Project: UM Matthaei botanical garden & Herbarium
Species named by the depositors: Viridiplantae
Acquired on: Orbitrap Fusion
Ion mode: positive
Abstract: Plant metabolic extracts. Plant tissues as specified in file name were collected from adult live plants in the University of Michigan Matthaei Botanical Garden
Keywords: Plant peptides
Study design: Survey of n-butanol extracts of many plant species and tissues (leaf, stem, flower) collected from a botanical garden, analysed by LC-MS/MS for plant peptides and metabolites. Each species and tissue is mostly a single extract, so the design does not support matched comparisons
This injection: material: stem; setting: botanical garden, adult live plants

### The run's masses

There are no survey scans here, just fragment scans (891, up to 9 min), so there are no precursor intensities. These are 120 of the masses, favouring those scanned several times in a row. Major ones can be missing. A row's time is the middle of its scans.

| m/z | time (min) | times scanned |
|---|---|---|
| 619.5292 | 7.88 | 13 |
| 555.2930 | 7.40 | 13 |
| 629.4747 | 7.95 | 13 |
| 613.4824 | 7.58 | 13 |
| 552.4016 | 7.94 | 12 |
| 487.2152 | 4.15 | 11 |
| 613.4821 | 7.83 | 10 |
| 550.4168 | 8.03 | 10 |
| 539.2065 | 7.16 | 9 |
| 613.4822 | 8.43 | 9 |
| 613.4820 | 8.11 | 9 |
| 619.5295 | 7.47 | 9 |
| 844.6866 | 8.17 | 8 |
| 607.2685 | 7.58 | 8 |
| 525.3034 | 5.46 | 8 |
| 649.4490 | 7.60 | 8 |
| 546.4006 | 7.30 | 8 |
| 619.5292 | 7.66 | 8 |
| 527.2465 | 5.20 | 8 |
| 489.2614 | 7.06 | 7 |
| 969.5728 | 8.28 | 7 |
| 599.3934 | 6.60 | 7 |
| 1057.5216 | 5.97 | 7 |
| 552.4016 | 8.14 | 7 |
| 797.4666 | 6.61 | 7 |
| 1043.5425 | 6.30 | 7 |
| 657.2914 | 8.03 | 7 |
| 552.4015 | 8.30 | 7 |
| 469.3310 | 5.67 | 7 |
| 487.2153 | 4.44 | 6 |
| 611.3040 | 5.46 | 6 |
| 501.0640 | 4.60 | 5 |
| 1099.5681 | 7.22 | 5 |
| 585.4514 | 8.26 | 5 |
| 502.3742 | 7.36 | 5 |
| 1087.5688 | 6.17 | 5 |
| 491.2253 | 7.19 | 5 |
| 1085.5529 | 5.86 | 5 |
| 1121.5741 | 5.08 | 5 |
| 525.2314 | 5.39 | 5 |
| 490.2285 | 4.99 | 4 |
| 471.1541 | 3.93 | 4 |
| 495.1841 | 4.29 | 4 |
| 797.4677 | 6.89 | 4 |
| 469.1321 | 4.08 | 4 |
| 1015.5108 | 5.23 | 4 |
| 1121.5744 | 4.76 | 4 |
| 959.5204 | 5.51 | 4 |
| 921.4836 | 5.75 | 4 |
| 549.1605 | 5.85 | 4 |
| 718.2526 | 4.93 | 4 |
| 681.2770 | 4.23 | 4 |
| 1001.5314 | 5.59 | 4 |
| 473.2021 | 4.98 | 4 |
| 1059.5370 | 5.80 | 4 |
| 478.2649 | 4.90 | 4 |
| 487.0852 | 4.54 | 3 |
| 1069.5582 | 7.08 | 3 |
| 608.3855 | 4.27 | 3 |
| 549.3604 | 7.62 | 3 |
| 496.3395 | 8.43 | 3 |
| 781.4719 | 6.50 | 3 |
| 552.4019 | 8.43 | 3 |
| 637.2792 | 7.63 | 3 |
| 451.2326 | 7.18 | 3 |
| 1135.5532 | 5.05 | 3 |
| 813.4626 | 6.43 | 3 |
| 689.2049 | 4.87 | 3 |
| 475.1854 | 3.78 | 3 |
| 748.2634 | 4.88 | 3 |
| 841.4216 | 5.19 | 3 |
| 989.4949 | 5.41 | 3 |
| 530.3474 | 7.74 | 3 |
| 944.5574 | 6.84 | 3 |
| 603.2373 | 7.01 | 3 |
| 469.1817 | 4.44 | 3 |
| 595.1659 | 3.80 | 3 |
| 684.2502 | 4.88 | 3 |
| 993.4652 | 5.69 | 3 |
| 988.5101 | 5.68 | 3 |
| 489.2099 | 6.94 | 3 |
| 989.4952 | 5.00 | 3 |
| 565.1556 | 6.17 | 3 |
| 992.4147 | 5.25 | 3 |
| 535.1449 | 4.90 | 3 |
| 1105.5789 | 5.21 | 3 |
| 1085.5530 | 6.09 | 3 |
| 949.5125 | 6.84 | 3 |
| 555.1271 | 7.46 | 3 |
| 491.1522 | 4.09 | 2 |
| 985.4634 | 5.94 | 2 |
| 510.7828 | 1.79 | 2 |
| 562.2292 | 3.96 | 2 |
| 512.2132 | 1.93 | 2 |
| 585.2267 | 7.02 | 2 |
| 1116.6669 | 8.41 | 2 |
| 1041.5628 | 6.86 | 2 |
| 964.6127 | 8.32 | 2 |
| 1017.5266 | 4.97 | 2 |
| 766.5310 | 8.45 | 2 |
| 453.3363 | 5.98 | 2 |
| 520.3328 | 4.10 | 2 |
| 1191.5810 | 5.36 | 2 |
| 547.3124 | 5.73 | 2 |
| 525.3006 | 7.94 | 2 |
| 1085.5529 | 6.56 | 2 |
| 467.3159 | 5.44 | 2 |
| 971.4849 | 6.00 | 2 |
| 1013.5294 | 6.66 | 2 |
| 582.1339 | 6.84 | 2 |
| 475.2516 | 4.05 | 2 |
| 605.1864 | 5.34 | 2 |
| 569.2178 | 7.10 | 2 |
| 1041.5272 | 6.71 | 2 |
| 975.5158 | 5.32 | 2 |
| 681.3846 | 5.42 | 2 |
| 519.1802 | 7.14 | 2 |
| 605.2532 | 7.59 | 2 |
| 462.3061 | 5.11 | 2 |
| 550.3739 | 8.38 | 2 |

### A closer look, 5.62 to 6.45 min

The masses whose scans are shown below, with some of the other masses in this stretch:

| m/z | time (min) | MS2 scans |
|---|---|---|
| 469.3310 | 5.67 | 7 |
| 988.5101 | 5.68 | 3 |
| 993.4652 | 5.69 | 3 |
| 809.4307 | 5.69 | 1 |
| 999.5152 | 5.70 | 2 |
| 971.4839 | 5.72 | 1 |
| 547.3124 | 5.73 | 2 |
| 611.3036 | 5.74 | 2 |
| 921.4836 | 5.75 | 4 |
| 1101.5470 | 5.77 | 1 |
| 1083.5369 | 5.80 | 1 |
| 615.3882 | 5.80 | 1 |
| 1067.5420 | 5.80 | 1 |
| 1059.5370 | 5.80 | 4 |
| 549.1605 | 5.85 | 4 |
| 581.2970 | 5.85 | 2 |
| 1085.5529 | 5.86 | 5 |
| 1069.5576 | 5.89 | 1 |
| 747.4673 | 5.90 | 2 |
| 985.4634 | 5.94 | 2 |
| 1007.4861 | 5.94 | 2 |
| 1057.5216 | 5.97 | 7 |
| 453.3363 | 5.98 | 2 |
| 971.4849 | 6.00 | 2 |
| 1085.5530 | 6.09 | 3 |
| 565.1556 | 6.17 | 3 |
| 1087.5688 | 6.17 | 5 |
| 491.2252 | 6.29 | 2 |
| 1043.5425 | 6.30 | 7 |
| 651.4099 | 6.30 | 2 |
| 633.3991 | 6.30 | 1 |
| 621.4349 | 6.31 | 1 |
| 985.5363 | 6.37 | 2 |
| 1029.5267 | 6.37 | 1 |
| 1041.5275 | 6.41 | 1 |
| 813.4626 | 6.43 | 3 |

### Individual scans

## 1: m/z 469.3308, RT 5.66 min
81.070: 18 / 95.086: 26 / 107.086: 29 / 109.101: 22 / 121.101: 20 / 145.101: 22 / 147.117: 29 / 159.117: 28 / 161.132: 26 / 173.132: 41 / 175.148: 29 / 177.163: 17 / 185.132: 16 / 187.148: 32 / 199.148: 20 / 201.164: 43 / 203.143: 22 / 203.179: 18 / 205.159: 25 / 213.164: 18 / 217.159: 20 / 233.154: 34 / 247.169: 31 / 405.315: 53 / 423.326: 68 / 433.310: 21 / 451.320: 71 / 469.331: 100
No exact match. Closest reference: Asiatic Acid, CC1CCC2(C(=O)O)CCC3(C)C(=CCC4C5(C)CC(O)C(O)C(C)(CO)C5CCC43C)C2C1C ([M+H-H2O]+ 471.3469), shifted by -2.0157 (-H2). That gives C30H45O4+. The formula is firmer than the structure.
Peak formulas, by exact mass:
  81.070 C6H9+
  95.086 C7H11+
  107.086 C8H11+
  109.101 C8H13+
  121.101 C9H13+
  145.101 C11H13+
  147.117 C11H15+
  159.117 C12H15+
  161.132 C12H17+
  173.132 C13H17+
  175.148 C13H19+
  177.163 C13H21+
  185.132 C14H17+
  187.148 C14H19+
  199.148 C15H19+
  201.164 C15H21+
  203.143 C14H19O+
  203.179 C15H23+
  205.159 C14H21O+
  213.164 C16H21+
  217.159 C15H21O+
  247.169 C16H23O2+
  405.315 C29H41O+ loss of CH2O2 + H2O
  423.326 C29H43O2+ loss of CH2O2
  433.310 C30H41O2+ loss of 2 H2O
  451.320 C30H43O3+ loss of H2O
  469.331 C30H45O4+ (precursor)

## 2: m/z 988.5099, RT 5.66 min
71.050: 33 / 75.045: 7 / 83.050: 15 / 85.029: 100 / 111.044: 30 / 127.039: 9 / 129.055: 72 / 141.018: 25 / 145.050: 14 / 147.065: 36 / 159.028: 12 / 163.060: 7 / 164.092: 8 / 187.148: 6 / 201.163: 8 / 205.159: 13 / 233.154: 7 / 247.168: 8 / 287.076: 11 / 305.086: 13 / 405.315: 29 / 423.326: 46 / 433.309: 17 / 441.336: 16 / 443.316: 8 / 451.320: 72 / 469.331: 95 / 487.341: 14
C48H78NO20+; most likely C48H74O20 as [M+NH4]+. No structure assigned. Estimated probability 0.99. Likely class: Prenol lipids.
Peak formulas, by exact mass:
  71.050 C4H7O+
  75.045 C3H7O2+
  83.050 C5H7O+
  85.029 C4H5O2+
  111.044 C6H7O2+
  127.039 C6H7O3+
  129.055 C6H9O3+
  141.018 C6H5O4+
  145.050 C6H9O4+
  147.065 C6H11O4+
  159.028 C6H7O5+
  163.060 C6H11O5+
  164.092 C6H14NO4+
  187.148 C14H19+
  201.163 C15H21+
  205.159 C14H21O+
  233.154 C15H21O2+
  247.168 C16H23O2+
  287.076 C12H15O8+
  305.086 C12H17O9+
  405.315 C29H41O+
  423.326 C29H43O2+
  433.309 C30H41O2+
  441.336 C29H45O3+
  443.316 C28H43O4+
  451.320 C30H43O3+
  469.331 C30H45O4+
  487.341 C30H47O5+

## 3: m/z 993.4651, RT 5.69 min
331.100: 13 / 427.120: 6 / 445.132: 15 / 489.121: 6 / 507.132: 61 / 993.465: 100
Appears at about the same time as scan 2, and the two masses fit one molecule, C48H74O20, as [M+NH4]+ there and [M+Na]+ here. So this ion is probably C48H74NaO20+.
Possible structures for C48H74O20 [M+Na]+ (probability):
  CC1OC(OC2C(OC3C(OC4CCC5(C)C(CCC6(C)C5CC=C5C7CC(C)(C(=O)O)CC(=O)C7(C)CCC56C)C4(C)CO)OC(C(=O)O)C(O)C3O)OC(CO)C(O)C2O)C(O)C(O)C1O 6%
  CC1OC(OC2C(O)C(C(=O)O)OC(OC3CCC4(C)C(CCC5(C)C4CC=C4C6CC(C)(C)CCC6(C(=O)O)C(O)CC45C)C3(C)C=O)C2OC2OC(CO)C(O)C(O)C2O)C(O)C(O)C1O 5%
  CC1OC(OC2C(OC3C(OC4CCC5(C)C(CCC6(C)C5CC=C5C7CC(C)(CO)C(O)CC78CC(OC8=O)C56C)C4(C)C)OC(C(=O)O)C(O)C3O)OC(CO)C(O)C2O)C(O)C(O)C1O 4%
  something else 85%
Peak formulas, by exact mass:
  331.100 C12H20NaO9+
  445.132 C17H26NaO12+
  489.121 C18H26NaO14+
  507.132 C18H28NaO15+
  993.465 C48H74NaO20+ (precursor)

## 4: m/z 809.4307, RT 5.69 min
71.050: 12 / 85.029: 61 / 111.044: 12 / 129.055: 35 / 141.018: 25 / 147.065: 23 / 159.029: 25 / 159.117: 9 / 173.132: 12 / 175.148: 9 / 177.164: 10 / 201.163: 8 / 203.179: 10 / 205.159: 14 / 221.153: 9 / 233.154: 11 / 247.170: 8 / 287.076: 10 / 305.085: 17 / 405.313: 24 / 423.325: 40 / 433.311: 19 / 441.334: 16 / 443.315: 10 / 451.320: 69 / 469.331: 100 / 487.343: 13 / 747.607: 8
C42H65O15+; most likely C42H64O15 as [M+H]+. No structure assigned. Estimated probability 0.91.
Peak formulas, by exact mass:
  71.050 C4H7O+
  85.029 C4H5O2+
  111.044 C6H7O2+
  129.055 C6H9O3+
  141.018 C6H5O4+
  147.065 C6H11O4+
  159.029 C6H7O5+
  159.117 C12H15+
  173.132 C13H17+
  175.148 C13H19+
  177.164 C13H21+
  201.163 C15H21+
  203.179 C15H23+
  205.159 C14H21O+
  221.153 C14H21O2+
  233.154 C15H21O2+
  247.170 C16H23O2+
  287.076 C12H15O8+
  423.325 C29H43O2+
  433.311 C30H41O2+
  443.315 C28H43O4+
  451.320 C30H43O3+
  469.331 C30H45O4+
  487.343 C30H47O5+

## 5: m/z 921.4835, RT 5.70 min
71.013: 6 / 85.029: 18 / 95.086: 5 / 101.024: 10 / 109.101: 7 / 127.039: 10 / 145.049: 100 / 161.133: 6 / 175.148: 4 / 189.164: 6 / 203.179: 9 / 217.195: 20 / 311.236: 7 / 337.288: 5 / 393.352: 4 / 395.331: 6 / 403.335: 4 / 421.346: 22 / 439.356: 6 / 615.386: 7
Ion formula probably C48H73O17+. Estimated probability 0.86.
Peak formulas, by exact mass:
  71.013 C3H3O2+
  85.029 C4H5O2+
  95.086 C7H11+
  101.024 C4H5O3+
  109.101 C8H13+
  127.039 C6H7O3+
  145.049 C6H9O4+
  161.133 C12H17+
  175.148 C13H19+
  189.164 C14H21+
  203.179 C15H23+
  217.195 C16H25+
  311.236 C22H31O+
  337.288 C25H37+
  393.352 C29H45+
  395.331 C28H43O+
  403.335 C30H43+
  421.346 C30H45O+
  439.356 C30H47O2+

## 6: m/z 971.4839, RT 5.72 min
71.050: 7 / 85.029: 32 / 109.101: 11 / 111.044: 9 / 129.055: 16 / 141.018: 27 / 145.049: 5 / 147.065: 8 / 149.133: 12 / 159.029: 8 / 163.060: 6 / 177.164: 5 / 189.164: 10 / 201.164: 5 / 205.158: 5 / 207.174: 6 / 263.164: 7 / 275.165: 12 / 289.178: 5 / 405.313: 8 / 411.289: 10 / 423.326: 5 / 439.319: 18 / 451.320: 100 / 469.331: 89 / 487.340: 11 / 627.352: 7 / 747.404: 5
Appears at about the same time as scan 2, and the two masses fit one molecule, C48H74O20, as [M+NH4]+ there and [M+H]+ here. [M+H]+ of C48H74O20; a weak lead is CC1OC(OC2C(OC3C(OC4CCC5(C)C(CCC6(C)C5CC=C5C7CC(C)(C(=O)O)CC(=O)C7(C)CCC56C)C4(C)CO)OC(C(=O)O)C(O)C3O)OC(CO)C(O)C2O)C(O)C(O)C1O or something close to it. Estimated probability 0.50.
Peak formulas, by exact mass:
  71.050 C4H7O+
  85.029 C4H5O2+
  109.101 C8H13+
  111.044 C6H7O2+
  129.055 C6H9O3+
  141.018 C6H5O4+
  145.049 C6H9O4+
  147.065 C6H11O4+
  149.133 C11H17+
  159.029 C6H7O5+
  163.060 C6H11O5+
  177.164 C13H21+
  189.164 C14H21+
  201.164 C15H21+
  205.158 C14H21O+
  207.174 C14H23O+
  263.164 C16H23O3+
  275.165 C17H23O3+
  411.289 C27H39O3+
  423.326 C29H43O2+
  439.319 C29H43O3+
  451.320 C30H43O3+
  469.331 C30H45O4+
  487.340 C30H47O5+
  627.352 C36H51O9+
  747.404 C33H63O18+

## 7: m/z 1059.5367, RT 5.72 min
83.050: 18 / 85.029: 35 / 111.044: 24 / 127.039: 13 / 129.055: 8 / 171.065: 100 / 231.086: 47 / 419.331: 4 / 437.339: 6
The ion is C52H83O22+. Estimated probability 0.99. Likely class: Prenol lipids.
Peak formulas, by exact mass:
  83.050 C5H7O+
  85.029 C4H5O2+
  111.044 C6H7O2+
  127.039 C6H7O3+
  129.055 C6H9O3+
  171.065 C8H11O4+
  231.086 C10H15O6+
  419.331 C30H43O+

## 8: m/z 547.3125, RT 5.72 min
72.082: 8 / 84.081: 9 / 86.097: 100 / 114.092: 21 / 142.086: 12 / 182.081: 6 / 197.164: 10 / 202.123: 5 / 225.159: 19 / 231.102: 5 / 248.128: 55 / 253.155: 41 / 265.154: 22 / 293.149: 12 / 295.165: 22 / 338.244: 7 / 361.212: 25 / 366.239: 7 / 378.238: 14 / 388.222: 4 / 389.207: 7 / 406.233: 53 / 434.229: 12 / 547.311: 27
C28H43N4O7+; most likely C28H42N4O7 as [M+H]+. No structure assigned. Estimated probability 0.98. Likely class: Carboxylic acids and derivatives.
Possible structures for C28H42N4O7 [M+H]+ (probability):
  CC(=O)NC(C(=O)NC1C(=O)NC(CC(C)C)C(=O)NC(C(=O)O)Cc2ccc(cc2)OC1C(C)C)C(C)C (in silico) 11%
  something else 89%
Peak formulas, by exact mass:
  72.082 C4H10N+
  84.081 C5H10N+
  86.097 C5H12N+
  114.092 C6H12NO+
  142.086 C7H12NO2+
  182.081 C9H12NO3+
  197.164 C11H21N2O+
  202.123 C13H16NO+
  225.159 C12H21N2O2+
  231.102 C14H15O3+
  248.128 C14H18NO3+
  253.155 C13H21N2O3+
  265.154 C14H21N2O3+
  293.149 C15H21N2O4+
  295.165 C15H23N2O4+
  338.244 C18H32N3O3+
  361.212 C20H29N2O4+
  366.239 C19H32N3O4+
  378.238 C20H32N3O4+
  388.222 C21H30N3O4+
  389.207 C21H29N2O5+
  406.233 C21H32N3O5+
  434.229 C22H32N3O6+
  547.311 C28H43N4O7+ (precursor)

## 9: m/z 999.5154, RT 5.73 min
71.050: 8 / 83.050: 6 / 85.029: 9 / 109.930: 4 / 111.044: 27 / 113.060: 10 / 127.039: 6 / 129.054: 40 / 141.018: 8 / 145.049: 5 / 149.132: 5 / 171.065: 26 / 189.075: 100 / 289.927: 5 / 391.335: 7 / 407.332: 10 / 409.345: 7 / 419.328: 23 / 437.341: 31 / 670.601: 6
The ion is C50H79O20+. Estimated probability 0.98.
Peak formulas, by exact mass:
  71.050 C4H7O+
  83.050 C5H7O+
  85.029 C4H5O2+
  111.044 C6H7O2+
  113.060 C6H9O2+
  127.039 C6H7O3+
  129.054 C6H9O3+
  141.018 C6H5O4+
  145.049 C6H9O4+
  149.132 C11H17+
  171.065 C8H11O4+
  189.075 C8H13O5+
  391.335 C29H43+
  407.332 C29H43O+
  409.345 C29H45O+
  437.341 C30H45O2+

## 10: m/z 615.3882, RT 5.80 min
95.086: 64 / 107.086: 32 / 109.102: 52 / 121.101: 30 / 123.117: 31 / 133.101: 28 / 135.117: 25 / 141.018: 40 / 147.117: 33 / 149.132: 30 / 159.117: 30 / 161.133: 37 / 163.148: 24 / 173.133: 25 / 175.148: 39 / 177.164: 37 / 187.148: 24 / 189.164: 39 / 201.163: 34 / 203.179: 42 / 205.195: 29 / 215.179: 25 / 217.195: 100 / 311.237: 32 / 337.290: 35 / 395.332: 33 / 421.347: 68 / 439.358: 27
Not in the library, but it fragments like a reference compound (CC(=O)OCC1(C)C(OC(C)=O)CCC2(C)CC3CCC4=C(CC(=O)C5C4(C)CCC(OC(C)=O)C5(C)C)CC3(C)CC21) offset by +15.9949 = +O. Formula C36H54O8, [M+H]+. The scaffold is a hypothesis.
Peak formulas, by exact mass:
  95.086 C7H11+
  107.086 C8H11+
  109.102 C8H13+
  121.101 C9H13+
  123.117 C9H15+
  133.101 C10H13+
  135.117 C10H15+
  141.018 C6H5O4+
  147.117 C11H15+
  149.132 C11H17+
  159.117 C12H15+
  161.133 C12H17+
  163.148 C12H19+
  173.133 C13H17+
  175.148 C13H19+
  177.164 C13H21+
  187.148 C14H19+
  189.164 C14H21+
  201.163 C15H21+
  203.179 C15H23+
  215.179 C16H23+
  217.195 C16H25+
  421.347 C30H45O+
  439.358 C30H47O2+

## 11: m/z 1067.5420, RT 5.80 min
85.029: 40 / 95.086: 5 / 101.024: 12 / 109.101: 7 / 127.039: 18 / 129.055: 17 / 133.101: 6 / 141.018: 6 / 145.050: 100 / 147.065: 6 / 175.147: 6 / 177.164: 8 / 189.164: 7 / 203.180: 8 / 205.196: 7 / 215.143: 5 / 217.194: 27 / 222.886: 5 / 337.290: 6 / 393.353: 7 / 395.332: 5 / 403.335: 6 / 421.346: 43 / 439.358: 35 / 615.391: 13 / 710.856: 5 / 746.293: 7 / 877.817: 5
Ion formula probably C54H83O21+. Estimated probability 0.58.
Peak formulas, by exact mass:
  85.029 C4H5O2+
  95.086 C7H11+
  101.024 C4H5O3+
  109.101 C8H13+
  127.039 C6H7O3+
  129.055 C6H9O3+
  133.101 C10H13+
  141.018 C6H5O4+
  145.050 C6H9O4+
  147.065 C6H11O4+
  175.147 C13H19+
  177.164 C13H21+
  189.164 C14H21+
  203.180 C15H23+
  205.196 C15H25+
  215.143 C15H19O+
  337.290 C25H37+
  393.353 C29H45+
  395.332 C28H43O+
  403.335 C30H43+
  421.346 C30H45O+
  439.358 C30H47O2+
  615.391 C36H55O8+

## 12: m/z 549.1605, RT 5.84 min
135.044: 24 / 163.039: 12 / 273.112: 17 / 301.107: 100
C26H29O13+; most likely C26H28O13 as [M+H]+. No structure assigned. Estimated probability 0.95. Likely class: Isoflavonoids.
Peak formulas, by exact mass:
  135.044 C8H7O2+
  163.039 C9H7O3+
  273.112 C16H17O4+
  301.107 C17H17O5+

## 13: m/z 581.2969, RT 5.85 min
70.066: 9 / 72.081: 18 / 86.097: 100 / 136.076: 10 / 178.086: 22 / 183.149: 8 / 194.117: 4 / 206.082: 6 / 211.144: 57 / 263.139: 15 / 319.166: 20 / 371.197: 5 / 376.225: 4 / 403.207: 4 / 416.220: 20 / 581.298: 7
C31H41N4O7+; most likely C31H40N4O7 as [M+H]+. No structure assigned. Estimated probability 0.99.
Peak formulas, by exact mass:
  70.066 C4H8N+
  72.081 C4H10N+
  86.097 C5H12N+
  136.076 C8H10NO+
  178.086 C10H12NO2+
  183.149 C10H19N2O+
  206.082 C11H12NO3+
  211.144 C11H19N2O2+
  263.139 C14H19N2O3+
  319.166 C17H23N2O4+
  371.197 C21H27N2O4+
  416.220 C22H30N3O5+
  581.298 C31H41N4O7+ (precursor)

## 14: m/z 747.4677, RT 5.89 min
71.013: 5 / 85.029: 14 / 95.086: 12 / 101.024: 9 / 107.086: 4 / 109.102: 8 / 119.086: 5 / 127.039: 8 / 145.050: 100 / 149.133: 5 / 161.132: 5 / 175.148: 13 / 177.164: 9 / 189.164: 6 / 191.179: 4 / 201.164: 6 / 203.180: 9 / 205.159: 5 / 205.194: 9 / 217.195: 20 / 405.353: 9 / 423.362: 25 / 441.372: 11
Ion formula probably C42H67O11+. Estimated probability 0.65.
Peak formulas, by exact mass:
  71.013 C3H3O2+
  85.029 C4H5O2+
  95.086 C7H11+
  101.024 C4H5O3+
  107.086 C8H11+
  109.102 C8H13+
  119.086 C9H11+
  127.039 C6H7O3+
  145.050 C6H9O4+
  149.133 C11H17+
  161.132 C12H17+
  175.148 C13H19+
  177.164 C13H21+
  189.164 C14H21+
  191.179 C14H23+
  201.164 C15H21+
  203.180 C15H23+
  205.159 C14H21O+
  205.194 C15H25+
  217.195 C16H25+
  405.353 C30H45+
  423.362 C30H47O+
  441.372 C30H49O2+

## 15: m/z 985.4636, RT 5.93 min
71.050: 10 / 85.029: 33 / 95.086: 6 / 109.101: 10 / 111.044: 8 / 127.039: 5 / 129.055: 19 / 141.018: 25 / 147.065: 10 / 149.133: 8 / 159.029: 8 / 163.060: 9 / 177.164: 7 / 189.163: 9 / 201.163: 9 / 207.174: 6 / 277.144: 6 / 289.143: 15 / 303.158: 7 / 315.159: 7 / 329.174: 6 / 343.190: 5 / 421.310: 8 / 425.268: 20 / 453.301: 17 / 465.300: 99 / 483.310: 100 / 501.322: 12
C48H73O21+; most likely C48H72O21 as [M+H]+. No structure assigned. Estimated probability 0.97. Likely class: Prenol lipids.
Peak formulas, by exact mass:
  71.050 C4H7O+
  85.029 C4H5O2+
  95.086 C7H11+
  109.101 C8H13+
  111.044 C6H7O2+
  127.039 C6H7O3+
  129.055 C6H9O3+
  141.018 C6H5O4+
  147.065 C6H11O4+
  149.133 C11H17+
  159.029 C6H7O5+
  163.060 C6H11O5+
  177.164 C13H21+
  189.163 C14H21+
  201.163 C15H21+
  207.174 C14H23O+
  277.144 C16H21O4+
  289.143 C17H21O4+
  303.158 C18H23O4+
  315.159 C19H23O4+
  329.174 C20H25O4+
  343.190 C21H27O4+
  421.310 C29H41O2+
  425.268 C27H37O4+
  453.301 C29H41O4+
  465.300 C30H41O4+
  483.310 C30H43O5+
  501.322 C30H45O6+

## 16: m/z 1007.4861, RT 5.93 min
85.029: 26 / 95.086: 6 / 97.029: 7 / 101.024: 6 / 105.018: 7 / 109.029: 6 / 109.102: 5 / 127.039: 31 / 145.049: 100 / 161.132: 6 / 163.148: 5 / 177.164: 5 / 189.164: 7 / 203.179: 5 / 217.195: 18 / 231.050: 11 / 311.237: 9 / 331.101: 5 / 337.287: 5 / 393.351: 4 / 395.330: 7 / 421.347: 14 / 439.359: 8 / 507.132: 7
C49H76NaO20+; most likely C49H76O20 as [M+Na]+. No structure assigned. This ion alone may not settle the call. Estimated probability 0.71.
Peak formulas, by exact mass:
  85.029 C4H5O2+
  95.086 C7H11+
  97.029 C5H5O2+
  101.024 C4H5O3+
  105.018 C3H5O4+
  109.029 C6H5O2+
  109.102 C8H13+
  127.039 C6H7O3+
  145.049 C6H9O4+
  161.132 C12H17+
  163.148 C12H19+
  177.164 C13H21+
  189.164 C14H21+
  203.179 C15H23+
  217.195 C16H25+
  231.050 C9H11O7+
  311.237 C22H31O+
  331.101 C12H20NaO9+
  439.359 C30H47O2+
  507.132 C18H28NaO15+

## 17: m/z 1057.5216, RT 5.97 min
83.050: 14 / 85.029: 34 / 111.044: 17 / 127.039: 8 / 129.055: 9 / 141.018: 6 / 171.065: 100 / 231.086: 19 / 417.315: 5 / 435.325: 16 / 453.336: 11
The ion is C52H81O22+. Estimated probability 1.00.
Peak formulas, by exact mass:
  83.050 C5H7O+
  85.029 C4H5O2+
  111.044 C6H7O2+
  127.039 C6H7O3+
  129.055 C6H9O3+
  141.018 C6H5O4+
  171.065 C8H11O4+
  231.086 C10H15O6+
  417.315 C30H41O+
  435.325 C30H43O2+
  453.336 C30H45O3+

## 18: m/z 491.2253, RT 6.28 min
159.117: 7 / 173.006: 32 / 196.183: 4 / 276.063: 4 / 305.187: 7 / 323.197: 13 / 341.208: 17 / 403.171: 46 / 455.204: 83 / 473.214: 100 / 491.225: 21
C24H36NaO9+; most likely C24H36O9 as [M+Na]+. No structure assigned. Estimated probability 0.78.
Peak formulas, by exact mass:
  159.117 C12H15+
  173.006 C4H6NaO6+
  305.187 C20H26NaO+
  323.197 C20H28NaO2+
  341.208 C20H30NaO3+
  403.171 C20H28NaO7+ loss of C4H8O2
  473.214 C24H34NaO8+ loss of H2O
  491.225 C24H36NaO9+ (precursor)

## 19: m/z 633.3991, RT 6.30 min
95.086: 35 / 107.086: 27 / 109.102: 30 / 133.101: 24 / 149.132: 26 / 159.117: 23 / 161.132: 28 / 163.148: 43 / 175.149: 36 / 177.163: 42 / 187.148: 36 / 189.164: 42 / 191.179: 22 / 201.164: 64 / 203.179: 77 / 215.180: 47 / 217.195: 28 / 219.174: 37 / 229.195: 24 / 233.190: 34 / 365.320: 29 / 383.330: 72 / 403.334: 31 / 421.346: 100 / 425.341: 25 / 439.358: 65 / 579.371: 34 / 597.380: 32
The ion is C36H57O9+. Estimated probability 1.00.
Peak formulas, by exact mass:
  95.086 C7H11+
  107.086 C8H11+
  109.102 C8H13+
  133.101 C10H13+
  149.132 C11H17+
  159.117 C12H15+
  161.132 C12H17+
  163.148 C12H19+
  175.149 C13H19+
  177.163 C13H21+
  187.148 C14H19+
  189.164 C14H21+
  191.179 C14H23+
  201.164 C15H21+
  203.179 C15H23+
  215.180 C16H23+
  217.195 C16H25+
  219.174 C15H23O+
  229.195 C17H25+
  233.190 C16H25O+
  365.320 C27H41+
  383.330 C27H43O+
  403.334 C30H43+
  421.346 C30H45O+
  425.341 C29H45O2+
  439.358 C30H47O2+
  579.371 C36H51O6+ loss of 3 H2O
  597.380 C36H53O7+ loss of 2 H2O

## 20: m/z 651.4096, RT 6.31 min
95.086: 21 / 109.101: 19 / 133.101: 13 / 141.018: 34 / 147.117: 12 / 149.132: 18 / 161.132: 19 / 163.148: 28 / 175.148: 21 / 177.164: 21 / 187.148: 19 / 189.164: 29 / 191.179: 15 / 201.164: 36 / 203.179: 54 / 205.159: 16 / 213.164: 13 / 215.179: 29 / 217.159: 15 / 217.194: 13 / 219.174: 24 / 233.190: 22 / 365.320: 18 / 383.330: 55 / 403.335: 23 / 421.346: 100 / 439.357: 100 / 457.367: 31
[M+H]+ of C36H58O10; a weak lead is soyasapogenol A 3-O-beta-glucuronide, CC1(C)CC2C3=CCC4C5(C)CCC(OC6OC(C(=O)O)C(O)C(O)C6O)C(C)(CO)C5CCC4(C)C3(C)CCC2(C)C(O)C1O or something close to it. Estimated probability 0.51.
Possible structures for C36H58O10 [M+H]+ (probability):
  soyasapogenol A 3-O-beta-glucuronide, CC1(C)CC2C3=CCC4C5(C)CCC(OC6OC(C(=O)O)C(O)C(O)C6O)C(C)(CO)C5CCC4(C)C3(C)CCC2(C)C(O)C1O 28%
  something else 72%
Peak formulas, by exact mass:
  95.086 C7H11+
  109.101 C8H13+
  133.101 C10H13+
  141.018 C6H5O4+
  147.117 C11H15+
  149.132 C11H17+
  161.132 C12H17+
  163.148 C12H19+
  175.148 C13H19+
  177.164 C13H21+
  187.148 C14H19+
  189.164 C14H21+
  191.179 C14H23+
  201.164 C15H21+
  203.179 C15H23+
  205.159 C14H21O+
  213.164 C16H21+
  215.179 C16H23+
  217.159 C15H21O+
  217.194 C16H25+
  219.174 C15H23O+
  233.190 C16H25O+
  365.320 C27H41+
  383.330 C27H43O+
  421.346 C30H45O+
  439.357 C30H47O2+
  457.367 C30H49O3+

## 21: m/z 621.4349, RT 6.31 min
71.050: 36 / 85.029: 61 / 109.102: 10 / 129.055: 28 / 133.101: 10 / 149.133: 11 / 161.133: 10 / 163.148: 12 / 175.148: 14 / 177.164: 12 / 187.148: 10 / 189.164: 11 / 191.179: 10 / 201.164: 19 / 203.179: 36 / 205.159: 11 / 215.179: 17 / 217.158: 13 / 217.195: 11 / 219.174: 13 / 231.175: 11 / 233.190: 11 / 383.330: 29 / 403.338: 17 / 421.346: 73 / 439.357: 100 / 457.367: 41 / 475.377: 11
C36H61O8+; most likely C36H60O8 as [M+H]+. No structure assigned. Estimated probability 0.96.
Peak formulas, by exact mass:
  71.050 C4H7O+
  85.029 C4H5O2+
  109.102 C8H13+
  129.055 C6H9O3+
  133.101 C10H13+
  149.133 C11H17+
  161.133 C12H17+
  163.148 C12H19+
  175.148 C13H19+
  177.164 C13H21+
  187.148 C14H19+
  189.164 C14H21+
  191.179 C14H23+
  201.164 C15H21+
  203.179 C15H23+
  205.159 C14H21O+
  215.179 C16H23+
  217.158 C15H21O+
  217.195 C16H25+
  219.174 C15H23O+
  231.175 C16H23O+
  233.190 C16H25O+
  383.330 C27H43O+
  439.357 C30H47O2+
  457.367 C30H49O3+
  475.377 C30H51O4+

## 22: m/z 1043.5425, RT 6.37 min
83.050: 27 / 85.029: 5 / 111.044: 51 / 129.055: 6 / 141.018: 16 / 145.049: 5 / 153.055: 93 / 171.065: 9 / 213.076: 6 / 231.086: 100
C52H83O21+; most likely C52H82O21 as [M+H]+. No structure assigned. Estimated probability 0.93.
Peak formulas, by exact mass:
  83.050 C5H7O+
  85.029 C4H5O2+
  111.044 C6H7O2+
  129.055 C6H9O3+
  141.018 C6H5O4+
  145.049 C6H9O4+
  153.055 C8H9O3+
  171.065 C8H11O4+
  213.076 C10H13O5+
  231.086 C10H15O6+

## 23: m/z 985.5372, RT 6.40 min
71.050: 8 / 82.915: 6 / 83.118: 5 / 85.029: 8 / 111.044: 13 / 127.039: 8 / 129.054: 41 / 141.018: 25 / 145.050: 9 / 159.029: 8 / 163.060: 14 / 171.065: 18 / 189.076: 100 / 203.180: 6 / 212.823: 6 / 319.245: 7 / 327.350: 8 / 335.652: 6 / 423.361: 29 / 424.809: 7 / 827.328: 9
C50H81O19+; most likely C50H80O19 as [M+H]+. No structure assigned. Estimated probability 0.84. Likely class: Prenol lipids.
Peak formulas, by exact mass:
  71.050 C4H7O+
  85.029 C4H5O2+
  111.044 C6H7O2+
  127.039 C6H7O3+
  129.054 C6H9O3+
  141.018 C6H5O4+
  145.050 C6H9O4+
  159.029 C6H7O5+
  163.060 C6H11O5+
  171.065 C8H11O4+
  189.076 C8H13O5+
  203.180 C15H23+
  423.361 C30H47O+

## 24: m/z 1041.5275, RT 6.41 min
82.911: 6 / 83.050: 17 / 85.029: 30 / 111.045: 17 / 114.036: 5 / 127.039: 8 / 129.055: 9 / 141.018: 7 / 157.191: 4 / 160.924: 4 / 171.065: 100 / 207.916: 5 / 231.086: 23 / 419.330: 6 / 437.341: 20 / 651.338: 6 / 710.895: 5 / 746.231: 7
The ion is C52H81O21+. Estimated probability 0.97.
Peak formulas, by exact mass:
  83.050 C5H7O+
  85.029 C4H5O2+
  111.045 C6H7O2+
  127.039 C6H7O3+
  129.055 C6H9O3+
  141.018 C6H5O4+
  171.065 C8H11O4+
  231.086 C10H15O6+
  419.330 C30H43O+
  437.341 C30H45O2+
  651.338 C34H51O12+

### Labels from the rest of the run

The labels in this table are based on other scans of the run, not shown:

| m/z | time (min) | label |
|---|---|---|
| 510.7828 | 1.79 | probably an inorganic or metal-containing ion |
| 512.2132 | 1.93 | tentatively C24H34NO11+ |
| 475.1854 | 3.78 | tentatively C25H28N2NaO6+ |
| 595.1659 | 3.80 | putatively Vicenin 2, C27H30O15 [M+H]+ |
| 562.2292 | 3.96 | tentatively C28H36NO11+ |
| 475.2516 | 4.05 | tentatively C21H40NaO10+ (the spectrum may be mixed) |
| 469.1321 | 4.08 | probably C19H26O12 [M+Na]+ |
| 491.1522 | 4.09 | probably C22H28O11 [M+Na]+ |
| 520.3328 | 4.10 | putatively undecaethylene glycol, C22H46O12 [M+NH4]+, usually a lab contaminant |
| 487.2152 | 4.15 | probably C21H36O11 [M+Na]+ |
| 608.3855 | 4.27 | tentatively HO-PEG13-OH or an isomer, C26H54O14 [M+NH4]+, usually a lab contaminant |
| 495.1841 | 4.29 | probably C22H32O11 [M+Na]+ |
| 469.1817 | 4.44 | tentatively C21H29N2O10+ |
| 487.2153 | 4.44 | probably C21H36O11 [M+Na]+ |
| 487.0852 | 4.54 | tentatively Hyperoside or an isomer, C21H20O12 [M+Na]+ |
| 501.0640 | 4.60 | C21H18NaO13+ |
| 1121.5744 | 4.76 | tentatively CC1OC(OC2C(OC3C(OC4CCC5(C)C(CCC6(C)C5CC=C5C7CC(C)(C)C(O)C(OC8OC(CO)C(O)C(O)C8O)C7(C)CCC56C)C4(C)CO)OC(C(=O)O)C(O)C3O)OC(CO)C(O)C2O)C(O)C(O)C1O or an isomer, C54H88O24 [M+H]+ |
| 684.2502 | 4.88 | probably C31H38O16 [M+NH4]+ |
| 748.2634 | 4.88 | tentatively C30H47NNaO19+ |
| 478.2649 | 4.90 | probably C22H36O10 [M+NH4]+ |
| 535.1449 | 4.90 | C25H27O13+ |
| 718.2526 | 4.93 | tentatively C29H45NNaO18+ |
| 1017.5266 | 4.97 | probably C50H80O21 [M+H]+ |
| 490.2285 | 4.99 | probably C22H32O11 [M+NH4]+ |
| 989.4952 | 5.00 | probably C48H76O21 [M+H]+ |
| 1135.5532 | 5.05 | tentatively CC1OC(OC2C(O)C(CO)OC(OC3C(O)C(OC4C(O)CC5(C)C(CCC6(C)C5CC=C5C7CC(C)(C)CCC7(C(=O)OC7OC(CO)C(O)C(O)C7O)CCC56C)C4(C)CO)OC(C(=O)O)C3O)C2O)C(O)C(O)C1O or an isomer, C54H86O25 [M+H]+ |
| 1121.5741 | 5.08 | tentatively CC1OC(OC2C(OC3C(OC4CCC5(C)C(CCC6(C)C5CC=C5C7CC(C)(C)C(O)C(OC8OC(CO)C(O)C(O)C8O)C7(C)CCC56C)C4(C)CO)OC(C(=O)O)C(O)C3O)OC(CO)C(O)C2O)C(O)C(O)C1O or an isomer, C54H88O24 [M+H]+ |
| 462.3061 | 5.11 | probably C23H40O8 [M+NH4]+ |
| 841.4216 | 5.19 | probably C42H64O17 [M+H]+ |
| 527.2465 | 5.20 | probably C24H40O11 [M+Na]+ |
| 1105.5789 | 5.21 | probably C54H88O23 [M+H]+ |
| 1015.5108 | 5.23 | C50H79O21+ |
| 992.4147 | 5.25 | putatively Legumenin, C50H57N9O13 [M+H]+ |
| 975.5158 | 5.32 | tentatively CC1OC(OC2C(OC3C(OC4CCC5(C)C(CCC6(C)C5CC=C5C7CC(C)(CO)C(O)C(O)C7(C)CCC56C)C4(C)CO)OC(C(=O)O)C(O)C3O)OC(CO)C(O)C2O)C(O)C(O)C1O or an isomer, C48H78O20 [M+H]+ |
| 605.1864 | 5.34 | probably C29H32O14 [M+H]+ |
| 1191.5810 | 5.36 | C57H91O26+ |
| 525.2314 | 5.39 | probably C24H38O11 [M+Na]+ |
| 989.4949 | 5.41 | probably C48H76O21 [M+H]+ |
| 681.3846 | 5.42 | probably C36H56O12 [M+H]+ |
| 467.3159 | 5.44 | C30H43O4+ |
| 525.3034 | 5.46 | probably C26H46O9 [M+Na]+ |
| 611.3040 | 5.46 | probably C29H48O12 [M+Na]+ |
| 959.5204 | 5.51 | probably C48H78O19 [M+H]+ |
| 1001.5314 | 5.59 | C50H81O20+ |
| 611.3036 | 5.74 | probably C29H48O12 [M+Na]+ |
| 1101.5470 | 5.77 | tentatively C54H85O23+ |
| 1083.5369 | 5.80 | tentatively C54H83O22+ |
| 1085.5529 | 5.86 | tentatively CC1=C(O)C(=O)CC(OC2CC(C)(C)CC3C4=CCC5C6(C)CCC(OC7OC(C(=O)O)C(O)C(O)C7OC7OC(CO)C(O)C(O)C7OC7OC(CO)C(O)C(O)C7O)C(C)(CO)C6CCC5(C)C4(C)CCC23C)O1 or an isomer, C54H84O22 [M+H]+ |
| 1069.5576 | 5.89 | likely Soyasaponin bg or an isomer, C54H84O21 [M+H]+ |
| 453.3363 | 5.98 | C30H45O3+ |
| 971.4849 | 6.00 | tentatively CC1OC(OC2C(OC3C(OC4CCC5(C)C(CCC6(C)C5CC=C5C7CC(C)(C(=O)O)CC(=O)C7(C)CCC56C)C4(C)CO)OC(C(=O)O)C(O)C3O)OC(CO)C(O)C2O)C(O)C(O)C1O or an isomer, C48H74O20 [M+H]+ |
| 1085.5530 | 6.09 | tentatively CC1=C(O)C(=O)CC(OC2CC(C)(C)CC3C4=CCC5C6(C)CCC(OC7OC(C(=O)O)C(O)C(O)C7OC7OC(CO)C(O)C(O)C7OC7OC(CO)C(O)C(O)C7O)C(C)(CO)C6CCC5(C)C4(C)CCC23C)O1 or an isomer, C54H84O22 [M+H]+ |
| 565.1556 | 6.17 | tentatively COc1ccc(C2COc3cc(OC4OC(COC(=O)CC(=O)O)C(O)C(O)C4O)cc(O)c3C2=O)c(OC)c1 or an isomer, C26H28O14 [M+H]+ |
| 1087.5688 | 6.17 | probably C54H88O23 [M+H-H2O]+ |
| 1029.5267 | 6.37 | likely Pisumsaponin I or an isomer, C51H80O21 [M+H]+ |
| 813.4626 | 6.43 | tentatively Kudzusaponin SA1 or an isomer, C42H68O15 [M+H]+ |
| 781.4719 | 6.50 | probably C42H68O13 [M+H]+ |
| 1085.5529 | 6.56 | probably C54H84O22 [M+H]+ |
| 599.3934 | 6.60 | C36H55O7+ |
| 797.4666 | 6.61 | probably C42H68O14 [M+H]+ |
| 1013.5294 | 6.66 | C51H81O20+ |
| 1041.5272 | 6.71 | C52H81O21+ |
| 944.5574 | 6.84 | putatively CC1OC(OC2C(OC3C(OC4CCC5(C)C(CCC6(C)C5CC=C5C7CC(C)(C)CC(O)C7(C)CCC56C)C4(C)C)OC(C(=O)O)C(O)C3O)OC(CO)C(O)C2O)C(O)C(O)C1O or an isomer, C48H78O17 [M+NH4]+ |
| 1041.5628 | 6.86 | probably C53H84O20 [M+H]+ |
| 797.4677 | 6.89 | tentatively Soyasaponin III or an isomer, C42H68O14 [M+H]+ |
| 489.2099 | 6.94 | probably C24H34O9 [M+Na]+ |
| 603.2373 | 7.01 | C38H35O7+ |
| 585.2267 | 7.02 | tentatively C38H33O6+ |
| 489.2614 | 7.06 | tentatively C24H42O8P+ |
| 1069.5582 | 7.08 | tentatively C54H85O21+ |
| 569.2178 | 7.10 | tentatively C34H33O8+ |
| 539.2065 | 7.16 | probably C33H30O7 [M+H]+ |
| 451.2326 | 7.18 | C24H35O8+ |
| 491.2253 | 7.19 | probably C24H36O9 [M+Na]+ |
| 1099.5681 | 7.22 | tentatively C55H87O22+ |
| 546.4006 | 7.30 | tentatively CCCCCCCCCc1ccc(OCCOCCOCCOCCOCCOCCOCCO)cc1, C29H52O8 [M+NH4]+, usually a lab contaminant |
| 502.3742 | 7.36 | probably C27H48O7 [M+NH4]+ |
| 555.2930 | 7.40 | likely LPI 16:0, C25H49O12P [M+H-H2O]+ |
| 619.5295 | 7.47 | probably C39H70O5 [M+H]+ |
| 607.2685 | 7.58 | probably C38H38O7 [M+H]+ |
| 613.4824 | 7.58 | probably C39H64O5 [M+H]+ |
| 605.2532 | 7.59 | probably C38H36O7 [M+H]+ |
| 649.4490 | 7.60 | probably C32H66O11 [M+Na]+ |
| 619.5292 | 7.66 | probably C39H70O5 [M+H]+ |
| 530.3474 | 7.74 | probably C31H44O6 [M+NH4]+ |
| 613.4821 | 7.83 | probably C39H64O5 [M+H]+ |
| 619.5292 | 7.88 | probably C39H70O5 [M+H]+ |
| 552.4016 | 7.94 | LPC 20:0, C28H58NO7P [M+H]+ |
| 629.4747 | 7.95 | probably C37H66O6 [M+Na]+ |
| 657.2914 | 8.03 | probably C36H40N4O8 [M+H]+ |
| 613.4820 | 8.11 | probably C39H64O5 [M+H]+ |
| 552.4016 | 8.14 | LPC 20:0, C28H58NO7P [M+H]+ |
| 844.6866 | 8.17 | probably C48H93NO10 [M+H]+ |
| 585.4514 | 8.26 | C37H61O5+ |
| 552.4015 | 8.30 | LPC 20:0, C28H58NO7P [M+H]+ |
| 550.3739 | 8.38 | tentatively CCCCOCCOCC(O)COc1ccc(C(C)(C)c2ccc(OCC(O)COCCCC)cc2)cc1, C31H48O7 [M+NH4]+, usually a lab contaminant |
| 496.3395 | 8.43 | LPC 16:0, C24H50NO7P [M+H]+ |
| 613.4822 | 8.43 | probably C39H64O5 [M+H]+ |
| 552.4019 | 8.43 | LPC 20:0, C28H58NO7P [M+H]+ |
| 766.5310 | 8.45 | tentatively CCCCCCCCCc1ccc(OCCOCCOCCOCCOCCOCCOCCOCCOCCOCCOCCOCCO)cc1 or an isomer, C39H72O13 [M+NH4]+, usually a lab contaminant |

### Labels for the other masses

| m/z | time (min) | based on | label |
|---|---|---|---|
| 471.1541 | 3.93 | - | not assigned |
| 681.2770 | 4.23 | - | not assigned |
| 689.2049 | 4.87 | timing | probably [M+Na]+ of the molecule that gives 684.2502 (C31H38O16) |
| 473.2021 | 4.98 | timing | probably [M+H]+ of the molecule that gives 490.2285 (C22H32O11) |
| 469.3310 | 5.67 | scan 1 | C30H45O4+ |
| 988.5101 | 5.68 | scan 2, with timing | probably [M+NH4]+ of the molecule that gives 971.4839 (C48H74O20) |
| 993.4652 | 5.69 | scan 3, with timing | probably [M+Na]+ of the molecule that gives 971.4839 (C48H74O20) |
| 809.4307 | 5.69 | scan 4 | probably C42H64O15 [M+H]+ |
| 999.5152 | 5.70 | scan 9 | C50H79O20+ |
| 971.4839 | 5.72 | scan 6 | tentatively CC1OC(OC2C(OC3C(OC4CCC5(C)C(CCC6(C)C5CC=C5C7CC(C)(C(=O)O)CC(=O)C7(C)CCC56C)C4(C)CO)OC(C(=O)O)C(O)C3O)OC(CO)C(O)C2O)C(O)C(O)C1O or an isomer, C48H74O20 [M+H]+ |
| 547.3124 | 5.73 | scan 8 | probably C28H42N4O7 [M+H]+ |
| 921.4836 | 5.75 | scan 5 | tentatively C48H73O17+ |
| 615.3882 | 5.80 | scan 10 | probably C36H54O8 [M+H]+ |
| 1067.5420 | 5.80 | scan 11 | tentatively C54H83O21+ |
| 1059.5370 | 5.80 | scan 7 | C52H83O22+ |
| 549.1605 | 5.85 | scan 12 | probably C26H28O13 [M+H]+ |
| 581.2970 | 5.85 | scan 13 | probably C31H40N4O7 [M+H]+ |
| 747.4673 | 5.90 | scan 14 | tentatively C42H67O11+ |
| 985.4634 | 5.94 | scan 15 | probably C48H72O21 [M+H]+ |
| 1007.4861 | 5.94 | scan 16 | probably C49H76O20 [M+Na]+ |
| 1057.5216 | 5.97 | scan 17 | C52H81O22+ |
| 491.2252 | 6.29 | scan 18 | probably C24H36O9 [M+Na]+ |
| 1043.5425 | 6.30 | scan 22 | probably C52H82O21 [M+H]+ |
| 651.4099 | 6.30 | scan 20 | tentatively soyasapogenol A 3-O-beta-glucuronide or an isomer, C36H58O10 [M+H]+ |
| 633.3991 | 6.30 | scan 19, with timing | probably [M+H-H2O]+ of the molecule that gives 651.4099 (tentatively soyasapogenol A 3-O-beta-glucuronide or an isomer) |
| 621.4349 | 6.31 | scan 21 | probably C36H60O8 [M+H]+ |
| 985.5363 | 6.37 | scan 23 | probably C50H80O19 [M+H]+ |
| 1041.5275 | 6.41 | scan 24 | C52H81O21+ |
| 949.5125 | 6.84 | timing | probably [M+Na]+ of the molecule that gives 944.5574 (C48H78O17) |
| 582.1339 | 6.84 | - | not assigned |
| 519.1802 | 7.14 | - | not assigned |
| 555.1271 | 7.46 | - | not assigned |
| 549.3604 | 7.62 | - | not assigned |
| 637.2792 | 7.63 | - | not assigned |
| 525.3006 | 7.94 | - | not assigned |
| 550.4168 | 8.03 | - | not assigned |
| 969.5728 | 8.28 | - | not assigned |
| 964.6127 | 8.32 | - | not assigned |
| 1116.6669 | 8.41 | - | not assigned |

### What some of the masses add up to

- At 4.88 min, 2 masses probably come from one molecule, C31H38O16: 684.2502 [M+NH4]+ and 689.2049 [M+Na]+.
- At 4.99 min, 2 masses probably come from one molecule, C22H32O11: 490.2285 [M+NH4]+ and 473.2021 [M+H]+.
- At 5.72 min, 3 masses probably come from one molecule, tentatively CC1OC(OC2C(OC3C(OC4CCC5(C)C(CCC6(C)C5CC=C5C7CC(C)(C(=O)O)CC(=O)C7(C)CCC56C)C4(C)CO)OC(C(=O)O)C(O)C3O)OC(CO)C(O)C2O)C(O)C(O)C1O or an isomer (C48H74O20): 971.4839 [M+H]+, 993.4652 [M+Na]+ and 988.5101 [M+NH4]+.
- At 6.30 min, 2 masses probably come from one molecule, tentatively soyasapogenol A 3-O-beta-glucuronide or an isomer (C36H58O10): 651.4099 [M+H]+ and 633.3991 [M+H-H2O]+.
- At 6.84 min, 2 masses probably come from one molecule, putatively CC1OC(OC2C(OC3C(OC4CCC5(C)C(CCC6(C)C5CC=C5C7CC(C)(C)CC(O)C7(C)CCC56C)C4(C)C)OC(C(=O)O)C(O)C3O)OC(CO)C(O)C2O)C(O)C(O)C1O or an isomer (C48H78O17): 944.5574 [M+NH4]+ and 949.5125 [M+Na]+.